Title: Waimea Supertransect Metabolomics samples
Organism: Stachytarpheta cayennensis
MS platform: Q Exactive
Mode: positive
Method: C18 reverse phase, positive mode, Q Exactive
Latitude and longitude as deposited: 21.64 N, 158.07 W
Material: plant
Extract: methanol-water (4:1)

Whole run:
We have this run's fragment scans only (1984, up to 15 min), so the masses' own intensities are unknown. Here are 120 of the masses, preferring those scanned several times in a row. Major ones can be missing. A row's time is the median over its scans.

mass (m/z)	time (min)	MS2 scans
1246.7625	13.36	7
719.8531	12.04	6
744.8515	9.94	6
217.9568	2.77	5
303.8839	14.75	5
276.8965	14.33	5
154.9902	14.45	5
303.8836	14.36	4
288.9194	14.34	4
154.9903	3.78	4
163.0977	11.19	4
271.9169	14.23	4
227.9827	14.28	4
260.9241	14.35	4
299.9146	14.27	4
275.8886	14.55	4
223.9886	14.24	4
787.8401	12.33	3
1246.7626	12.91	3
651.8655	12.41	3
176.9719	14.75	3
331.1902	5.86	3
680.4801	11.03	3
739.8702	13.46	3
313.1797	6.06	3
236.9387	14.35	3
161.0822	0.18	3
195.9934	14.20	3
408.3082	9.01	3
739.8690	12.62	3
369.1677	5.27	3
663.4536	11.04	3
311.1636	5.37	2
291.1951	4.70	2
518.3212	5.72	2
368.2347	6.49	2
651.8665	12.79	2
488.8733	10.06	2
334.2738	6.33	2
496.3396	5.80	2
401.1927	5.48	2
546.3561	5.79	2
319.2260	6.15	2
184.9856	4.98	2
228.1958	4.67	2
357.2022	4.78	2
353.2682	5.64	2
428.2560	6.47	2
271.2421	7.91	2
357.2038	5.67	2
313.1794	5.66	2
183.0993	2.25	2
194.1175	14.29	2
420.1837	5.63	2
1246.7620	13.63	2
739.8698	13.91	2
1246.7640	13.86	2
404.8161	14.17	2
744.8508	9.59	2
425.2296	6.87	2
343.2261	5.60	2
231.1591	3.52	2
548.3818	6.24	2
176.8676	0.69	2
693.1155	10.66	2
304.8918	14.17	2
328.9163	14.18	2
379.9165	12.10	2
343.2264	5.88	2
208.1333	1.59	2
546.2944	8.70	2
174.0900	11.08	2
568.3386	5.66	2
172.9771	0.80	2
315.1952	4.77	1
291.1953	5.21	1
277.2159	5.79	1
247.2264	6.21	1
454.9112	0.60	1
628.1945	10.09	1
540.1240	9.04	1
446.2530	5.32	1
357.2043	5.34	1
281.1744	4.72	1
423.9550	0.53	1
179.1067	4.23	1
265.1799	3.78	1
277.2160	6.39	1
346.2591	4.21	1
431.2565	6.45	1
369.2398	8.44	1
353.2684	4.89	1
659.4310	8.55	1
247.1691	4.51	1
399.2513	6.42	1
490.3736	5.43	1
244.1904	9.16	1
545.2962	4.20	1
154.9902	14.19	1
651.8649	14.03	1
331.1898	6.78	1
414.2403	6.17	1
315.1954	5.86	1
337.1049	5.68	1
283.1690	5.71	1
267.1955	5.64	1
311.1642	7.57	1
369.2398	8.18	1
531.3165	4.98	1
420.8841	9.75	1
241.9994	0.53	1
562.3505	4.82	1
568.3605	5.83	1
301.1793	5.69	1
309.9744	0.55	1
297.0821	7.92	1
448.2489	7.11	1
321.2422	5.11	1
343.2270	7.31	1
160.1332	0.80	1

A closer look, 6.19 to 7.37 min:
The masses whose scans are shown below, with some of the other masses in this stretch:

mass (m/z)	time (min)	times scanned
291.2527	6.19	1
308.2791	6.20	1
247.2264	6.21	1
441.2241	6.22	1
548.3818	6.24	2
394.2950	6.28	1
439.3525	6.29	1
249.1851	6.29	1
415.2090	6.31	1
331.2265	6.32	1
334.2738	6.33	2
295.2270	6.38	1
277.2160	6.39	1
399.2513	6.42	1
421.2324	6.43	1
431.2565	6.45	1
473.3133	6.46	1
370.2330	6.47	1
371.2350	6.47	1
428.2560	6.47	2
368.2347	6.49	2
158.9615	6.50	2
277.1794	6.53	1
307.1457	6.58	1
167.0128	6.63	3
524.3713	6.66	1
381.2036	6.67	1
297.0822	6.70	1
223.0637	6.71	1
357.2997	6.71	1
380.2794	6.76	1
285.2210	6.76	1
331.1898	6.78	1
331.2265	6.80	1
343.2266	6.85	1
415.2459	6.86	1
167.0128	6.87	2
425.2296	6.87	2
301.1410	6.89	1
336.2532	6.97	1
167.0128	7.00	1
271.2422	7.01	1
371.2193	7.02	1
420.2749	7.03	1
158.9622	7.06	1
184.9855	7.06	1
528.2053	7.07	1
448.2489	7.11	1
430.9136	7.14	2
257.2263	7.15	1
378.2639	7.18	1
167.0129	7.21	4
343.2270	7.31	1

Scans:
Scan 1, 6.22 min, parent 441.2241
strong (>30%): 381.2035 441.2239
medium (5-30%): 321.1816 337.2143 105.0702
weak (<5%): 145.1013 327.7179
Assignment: C24H34NaO6+; most likely C24H34O6 as [M+Na]+. No structure assigned. Confidence 0.96.
Peak formulas, by exact mass:
105.0702 = C8H9+
145.1013 = C11H13+
337.2143 = C21H30NaO2+ loss of C3H4O4
381.2035 = C22H30NaO4+ loss of C2H4O2
441.2239 = C24H34NaO6+ precursor
Ranked candidates for C24H34O6 [M+Na]+:
inflexarabdonin G, C=C1C(=O)C23CCC4C(C)(C)C(OC(C)=O)CC(O)C4(C)C2C(OC(C)=O)CC1C3, p=0.06
Melissoidesin o, C=C1C(=O)C23CC1CC(O)C2C1(C)CCC(OC(C)=O)C(C)(C)C1C(OC(C)=O)C3, p=0.05
C=C1C(=O)C23C(OC(C)=O)CC4C(C)(C)C(OC(C)=O)CCC4(C)C2CCC1C3O, p=0.04
not listed, p=0.85

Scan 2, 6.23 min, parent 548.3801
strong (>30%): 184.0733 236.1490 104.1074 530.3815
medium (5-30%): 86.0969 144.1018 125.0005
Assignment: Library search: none. No confident formula. By mass alone: 104.1074 C5H14NO+, 86.0969 C5H12N+. Possible markers: 104.1074 (choline).

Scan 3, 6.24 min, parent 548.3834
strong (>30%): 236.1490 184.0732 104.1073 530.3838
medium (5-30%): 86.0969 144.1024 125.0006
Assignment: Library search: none. No confident formula. By mass alone: 144.1024 C7H14NO2+, 104.1073 C5H14NO+, 86.0969 C5H12N+. Possible markers: 104.1073 (choline).

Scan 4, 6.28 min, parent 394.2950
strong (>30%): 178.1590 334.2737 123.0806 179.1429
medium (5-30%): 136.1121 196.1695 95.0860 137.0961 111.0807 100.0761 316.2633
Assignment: The ion is C23H40NO4+. Confidence 0.94.
Peak formulas, by exact mass:
95.0860 = C7H11+
100.0761 = C5H10NO+
111.0807 = C7H11O+
123.0806 = C8H11O+
136.1121 = C9H14N+
137.0961 = C9H13O+
178.1590 = C12H20N+
179.1429 = C12H19O+
196.1695 = C12H22NO+ loss of C11H18O3
316.2633 = C21H34NO+ loss of C2H6O3
334.2737 = C21H36NO2+ loss of C2H4O2

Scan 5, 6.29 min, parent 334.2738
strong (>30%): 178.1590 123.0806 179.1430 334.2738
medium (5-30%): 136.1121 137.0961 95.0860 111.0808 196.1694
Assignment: The ion is C21H36NO2+. Confidence 0.99.
Peak formulas, by exact mass:
95.0860 = C7H11+
111.0808 = C7H11O+
123.0806 = C8H11O+
136.1121 = C9H14N+ loss of C12H22O2
137.0961 = C9H13O+ loss of C12H23NO
178.1590 = C12H20N+ loss of C9H16O2
179.1430 = C12H19O+ loss of C9H17NO
196.1694 = C12H22NO+ loss of C9H14O
334.2738 = C21H36NO2+ precursor

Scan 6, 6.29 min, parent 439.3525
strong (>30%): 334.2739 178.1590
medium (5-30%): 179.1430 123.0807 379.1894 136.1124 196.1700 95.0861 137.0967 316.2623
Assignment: Best ion formula, uncertain: C25H47N2O4+. Confidence 0.56.
Peak formulas, by exact mass:
95.0861 = C7H11+
123.0807 = C8H11O+
136.1124 = C9H14N+
137.0967 = C9H13O+
178.1590 = C12H20N+
179.1430 = C12H19O+
196.1700 = C12H22NO+
334.2739 = C21H36NO2+ loss of C4H11NO2

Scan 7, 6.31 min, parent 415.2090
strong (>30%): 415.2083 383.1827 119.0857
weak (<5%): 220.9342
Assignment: C22H32NaO6+; most likely C22H32O6 as [M+Na]+. No structure assigned. Confidence 0.93.
Peak formulas, by exact mass:
119.0857 = C9H11+
383.1827 = C21H28NaO5+ loss of CH4O
415.2083 = C22H32NaO6+ precursor
Ranked candidates for C22H32O6 [M+Na]+:
COC1OC23CCC4(O)CC(=O)CCC14C2CCC1(C)C(C(=O)CO)CCC13, p=0.08
COC(=O)C1=CCCC2(C)OC2CCC(C)=CC2(OC)OCC3(C)OC32CC1, p=0.05
COC(=O)c1cc2c(c(O)c1O)C(C)CCC2C(C)CCCC(C)C(=O)OC (in silico), p=0.03
not listed, p=0.84

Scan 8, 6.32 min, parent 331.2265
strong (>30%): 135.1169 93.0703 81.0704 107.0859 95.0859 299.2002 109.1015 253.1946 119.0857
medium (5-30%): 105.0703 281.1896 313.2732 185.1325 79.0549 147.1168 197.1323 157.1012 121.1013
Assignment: The ion is C21H31O3+. Confidence 1.00.
Peak formulas, by exact mass:
79.0549 = C6H7+
81.0704 = C6H9+
93.0703 = C7H9+
95.0859 = C7H11+
105.0703 = C8H9+
107.0859 = C8H11+
109.1015 = C8H13+
119.0857 = C9H11+
121.1013 = C9H13+
135.1169 = C10H15+ loss of C11H16O3
147.1168 = C11H15+ loss of C10H16O3
157.1012 = C12H13+ loss of C9H18O3
185.1325 = C14H17+ loss of C7H14O3
197.1323 = C15H17+ loss of C6H14O3
253.1946 = C19H25+ loss of C2H6O3
281.1896 = C20H25O+
299.2002 = C20H27O2+ loss of CH4O

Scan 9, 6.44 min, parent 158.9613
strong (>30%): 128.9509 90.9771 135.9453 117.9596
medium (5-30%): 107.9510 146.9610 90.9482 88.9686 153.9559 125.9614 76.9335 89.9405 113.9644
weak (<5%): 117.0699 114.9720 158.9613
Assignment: Likely salt cluster ion. Confidence 0.80.

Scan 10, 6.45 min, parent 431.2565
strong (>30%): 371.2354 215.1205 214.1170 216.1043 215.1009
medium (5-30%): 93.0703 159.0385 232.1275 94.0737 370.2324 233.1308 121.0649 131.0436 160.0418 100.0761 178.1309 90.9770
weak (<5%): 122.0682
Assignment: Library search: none. No confident formula. Precursor loses C2H4O2 to 371.2354. By mass alone: 100.0761 C5H10NO+, 93.0703 C7H9+.

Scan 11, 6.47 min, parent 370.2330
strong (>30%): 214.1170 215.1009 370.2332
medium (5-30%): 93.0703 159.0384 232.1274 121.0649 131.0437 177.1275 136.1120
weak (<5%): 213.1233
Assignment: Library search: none. No confident formula. By mass alone: 136.1120 C9H14N+, 93.0703 C7H9+.

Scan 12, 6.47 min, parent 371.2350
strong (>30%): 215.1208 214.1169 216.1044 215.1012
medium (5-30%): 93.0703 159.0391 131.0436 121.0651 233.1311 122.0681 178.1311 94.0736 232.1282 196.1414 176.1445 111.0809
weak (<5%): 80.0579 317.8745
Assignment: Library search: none. No confident formula. By mass alone: 121.0651 C8H9O+, 111.0809 C7H11O+, 93.0703 C7H9+.

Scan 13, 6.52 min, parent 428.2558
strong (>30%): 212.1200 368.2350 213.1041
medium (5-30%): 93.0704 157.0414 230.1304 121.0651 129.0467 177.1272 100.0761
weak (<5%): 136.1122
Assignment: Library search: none. Candidate ion formulas, none certain: C22H39NO5P+ 0.79. The first would be C22H38NO5P as [M+H]+. Assuming C22H39NO5P+: fragment formulas: 368.2350 C20H35NO3P+, 177.1272 C12H17O+, 136.1122 C9H14N+, 121.0651 C8H9O+, 100.0761 C5H10NO+, 93.0704 C7H9+. Precursor loses C2H4O2 to 368.2350.

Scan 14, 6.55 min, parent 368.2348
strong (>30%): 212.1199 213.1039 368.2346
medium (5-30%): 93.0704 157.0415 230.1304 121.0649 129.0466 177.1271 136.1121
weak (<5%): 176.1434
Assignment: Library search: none. Candidate ion formulas, none certain: C20H35NO3P+ 0.39. By mass alone: 136.1121 C9H14N+, 93.0704 C7H9+.

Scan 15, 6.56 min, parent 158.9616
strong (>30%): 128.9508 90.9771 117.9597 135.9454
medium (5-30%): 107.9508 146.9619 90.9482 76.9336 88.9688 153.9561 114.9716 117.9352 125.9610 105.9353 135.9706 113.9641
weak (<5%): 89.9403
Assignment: Likely salt cluster ion. Confidence 0.80.

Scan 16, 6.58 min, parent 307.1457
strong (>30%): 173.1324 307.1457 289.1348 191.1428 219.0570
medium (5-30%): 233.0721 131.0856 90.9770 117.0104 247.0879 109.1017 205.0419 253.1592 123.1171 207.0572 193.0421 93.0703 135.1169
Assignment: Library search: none. Candidate ion formulas, none certain: C18H24ClO2+ 0.65. Assuming C18H24ClO2+: assigned product ions: 289.1348 C18H22ClO+, 253.1592 C18H21O+, 247.0879 C15H16ClO+, 219.0570 C13H12ClO+, 207.0572 C12H12ClO+, 205.0419 C12H10ClO+, 193.0421 C11H10ClO+, 191.1428 C13H19O+, 173.1324 C13H17+, 135.1169 C10H15+, 131.0856 C10H11+, 123.1171 C9H15+, 117.0104 C5H6ClO+, 109.1017 C8H13+, 93.0703 C7H9+. Precursor loses H2O to 289.1348.

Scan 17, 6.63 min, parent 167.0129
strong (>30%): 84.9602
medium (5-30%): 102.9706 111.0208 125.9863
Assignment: Likely inorganic or metal-containing ion. Confidence 0.80.

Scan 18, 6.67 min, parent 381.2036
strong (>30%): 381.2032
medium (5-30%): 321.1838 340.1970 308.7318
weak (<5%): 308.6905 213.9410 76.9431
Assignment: Best ion formula, uncertain: C22H30NaO4+.

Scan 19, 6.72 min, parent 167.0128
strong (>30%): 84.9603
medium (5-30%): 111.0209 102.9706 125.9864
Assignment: Likely inorganic or metal-containing ion. Confidence 0.80.

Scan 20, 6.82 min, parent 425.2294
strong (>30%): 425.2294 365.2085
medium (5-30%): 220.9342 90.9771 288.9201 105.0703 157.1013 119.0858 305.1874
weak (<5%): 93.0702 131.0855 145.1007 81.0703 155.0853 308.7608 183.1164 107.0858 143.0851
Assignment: C24H34NaO5+; most likely C24H34O5 as [M+Na]+. No structure assigned. Confidence 0.96.
Peak formulas, by exact mass:
81.0703 = C6H9+
93.0702 = C7H9+
105.0703 = C8H9+
107.0858 = C8H11+
119.0858 = C9H11+
131.0855 = C10H11+
143.0851 = C11H11+
145.1007 = C11H13+
155.0853 = C12H11+
157.1013 = C12H13+
183.1164 = C14H15+
305.1874 = C20H26NaO+ loss of C4H8O4
365.2085 = C22H30NaO3+ loss of C2H4O2
425.2294 = C24H34NaO5+ precursor
Ranked candidates for C24H34O5 [M+Na]+:
C=C1CC(OC(C)=O)C(C(C)CCC=C(C)C)C2C(C=O)=CCC1C2OC(C)=O, p=0.18
CC(=O)OC1CCC2(CC=O)C(=CCC3C2CCC2(C)C(OC(C)=O)CCC32)C1, p=0.04
not listed, p=0.78

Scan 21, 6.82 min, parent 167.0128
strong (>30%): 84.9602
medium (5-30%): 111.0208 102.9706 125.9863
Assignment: Likely inorganic or metal-containing ion. Confidence 0.80.

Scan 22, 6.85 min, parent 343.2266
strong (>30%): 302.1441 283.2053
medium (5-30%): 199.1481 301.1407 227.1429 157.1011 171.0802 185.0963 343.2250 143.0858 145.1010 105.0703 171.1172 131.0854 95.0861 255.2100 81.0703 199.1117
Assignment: The ion is C22H31O3+. Confidence 1.00.
Peak formulas, by exact mass:
81.0703 = C6H9+
95.0861 = C7H11+
105.0703 = C8H9+
131.0854 = C10H11+
143.0858 = C11H11+
145.1010 = C11H13+ loss of C11H18O3
157.1011 = C12H13+ loss of C10H18O3
171.0802 = C12H11O+ loss of C10H20O2
171.1172 = C13H15+ loss of C9H16O3
185.0963 = C13H13O+ loss of C9H18O2
199.1117 = C14H15O+ loss of C8H16O2
199.1481 = C15H19+ loss of C7H12O3
227.1429 = C16H19O+ loss of C6H12O2
283.2053 = C20H27O+ loss of C2H4O2
343.2250 = C22H31O3+ precursor

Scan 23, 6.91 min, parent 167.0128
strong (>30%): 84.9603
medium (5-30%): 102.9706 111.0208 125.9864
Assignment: Likely inorganic or metal-containing ion. Confidence 0.80.

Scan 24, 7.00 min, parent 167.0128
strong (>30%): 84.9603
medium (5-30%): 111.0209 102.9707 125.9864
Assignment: Likely inorganic or metal-containing ion. Confidence 0.80.

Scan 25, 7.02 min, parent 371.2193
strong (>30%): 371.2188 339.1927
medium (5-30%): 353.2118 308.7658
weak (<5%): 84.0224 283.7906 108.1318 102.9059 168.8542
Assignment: Best ion formula, uncertain: C21H32NaO4+. Confidence 0.77.
Peak formulas, by exact mass:
339.1927 = C20H28NaO3+ loss of CH4O
371.2188 = C21H32NaO4+ precursor

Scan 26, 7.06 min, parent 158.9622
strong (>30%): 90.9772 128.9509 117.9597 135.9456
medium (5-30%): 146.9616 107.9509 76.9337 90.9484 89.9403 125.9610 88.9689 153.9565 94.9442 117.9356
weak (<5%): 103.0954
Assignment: Likely salt cluster ion. Confidence 0.80.

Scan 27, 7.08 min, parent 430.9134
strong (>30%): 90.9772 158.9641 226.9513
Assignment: Likely salt cluster ion. Confidence 0.84.

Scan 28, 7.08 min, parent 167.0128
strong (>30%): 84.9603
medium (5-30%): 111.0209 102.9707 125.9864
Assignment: Likely inorganic or metal-containing ion. Confidence 0.80.

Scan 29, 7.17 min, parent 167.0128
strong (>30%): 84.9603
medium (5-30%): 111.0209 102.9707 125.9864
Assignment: Likely inorganic or metal-containing ion. Confidence 0.80.

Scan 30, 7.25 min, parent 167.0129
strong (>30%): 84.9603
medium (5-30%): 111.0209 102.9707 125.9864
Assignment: Likely inorganic or metal-containing ion. Confidence 0.80.

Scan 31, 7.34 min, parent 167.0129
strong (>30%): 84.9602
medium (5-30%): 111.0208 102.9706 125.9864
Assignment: Likely inorganic or metal-containing ion. Confidence 0.80.

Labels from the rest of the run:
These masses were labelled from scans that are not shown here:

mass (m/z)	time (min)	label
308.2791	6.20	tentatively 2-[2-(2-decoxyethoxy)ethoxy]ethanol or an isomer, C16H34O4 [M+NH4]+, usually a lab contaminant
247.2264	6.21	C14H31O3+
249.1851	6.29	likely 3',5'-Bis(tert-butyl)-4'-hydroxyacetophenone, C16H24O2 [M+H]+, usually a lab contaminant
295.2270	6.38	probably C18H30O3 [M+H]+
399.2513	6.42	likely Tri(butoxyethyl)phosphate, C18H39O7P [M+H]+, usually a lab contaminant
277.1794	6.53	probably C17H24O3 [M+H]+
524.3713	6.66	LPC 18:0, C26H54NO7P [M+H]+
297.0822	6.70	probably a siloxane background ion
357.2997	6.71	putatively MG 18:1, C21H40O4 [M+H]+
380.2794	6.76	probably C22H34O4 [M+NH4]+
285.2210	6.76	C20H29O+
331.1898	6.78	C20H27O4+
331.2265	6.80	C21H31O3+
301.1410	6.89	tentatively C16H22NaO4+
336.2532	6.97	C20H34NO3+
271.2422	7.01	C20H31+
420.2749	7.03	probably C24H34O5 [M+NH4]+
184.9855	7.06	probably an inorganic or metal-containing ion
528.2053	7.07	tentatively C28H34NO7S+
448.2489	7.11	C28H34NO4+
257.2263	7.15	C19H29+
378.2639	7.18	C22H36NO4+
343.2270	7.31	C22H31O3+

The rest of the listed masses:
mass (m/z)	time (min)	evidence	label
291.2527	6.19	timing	probably [M+H]+ of the molecule that gives 308.2791 (tentatively 2-[2-(2-decoxyethoxy)ethoxy]ethanol or an isomer), usually a lab contaminant
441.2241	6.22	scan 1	probably C24H34O6 [M+Na]+
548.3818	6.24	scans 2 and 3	no label
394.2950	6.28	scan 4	C23H40NO4+
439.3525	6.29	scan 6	tentatively C25H47N2O4+
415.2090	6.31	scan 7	probably C22H32O6 [M+Na]+
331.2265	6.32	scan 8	C21H31O3+
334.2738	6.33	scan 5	C21H36NO2+
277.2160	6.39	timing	probably [M+H-H2O]+ of the molecule that gives 295.2270 (C18H30O3)
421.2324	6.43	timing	probably [M+Na]+ of the molecule that gives 399.2513 (likely Tri(butoxyethyl)phosphate), usually a lab contaminant
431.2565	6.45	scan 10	no label
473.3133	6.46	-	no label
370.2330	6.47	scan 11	no label
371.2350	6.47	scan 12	no label
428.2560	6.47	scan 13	no label
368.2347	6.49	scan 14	no label
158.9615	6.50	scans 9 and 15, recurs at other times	probably a salt cluster ion (perhaps background, or a peak's tail)
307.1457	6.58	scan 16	no label
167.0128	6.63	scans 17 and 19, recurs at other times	probably an inorganic or metal-containing ion (perhaps background, or a peak's tail)
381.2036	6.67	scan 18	tentatively C22H30NaO4+
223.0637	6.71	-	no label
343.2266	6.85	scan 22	C22H31O3+
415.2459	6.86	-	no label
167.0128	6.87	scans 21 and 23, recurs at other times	probably an inorganic or metal-containing ion (perhaps background, or a peak's tail)
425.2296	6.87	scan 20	probably C24H34O5 [M+Na]+
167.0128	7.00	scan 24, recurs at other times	probably an inorganic or metal-containing ion (perhaps background, or a peak's tail)
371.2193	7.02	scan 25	tentatively C21H32NaO4+
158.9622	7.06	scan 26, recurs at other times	probably a salt cluster ion (perhaps background, or a peak's tail)
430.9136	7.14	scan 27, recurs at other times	probably a salt cluster ion (perhaps background, or a peak's tail)
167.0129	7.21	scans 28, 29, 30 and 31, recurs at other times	probably an inorganic or metal-containing ion (perhaps background, or a peak's tail)

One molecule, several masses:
- At 6.20 min, 2 masses probably come from one molecule, tentatively 2-[2-(2-decoxyethoxy)ethoxy]ethanol or an isomer (C16H34O4), usually a lab contaminant: 308.2791 [M+NH4]+ and 291.2527 [M+H]+.
- At 6.38 min, 2 masses probably come from one molecule, C18H30O3: 295.2270 [M+H]+ and 277.2160 [M+H-H2O]+.
- At 6.42 min, 2 masses probably come from one molecule, likely Tri(butoxyethyl)phosphate (C18H39O7P), usually a lab contaminant: 399.2513 [M+H]+ and 421.2324 [M+Na]+.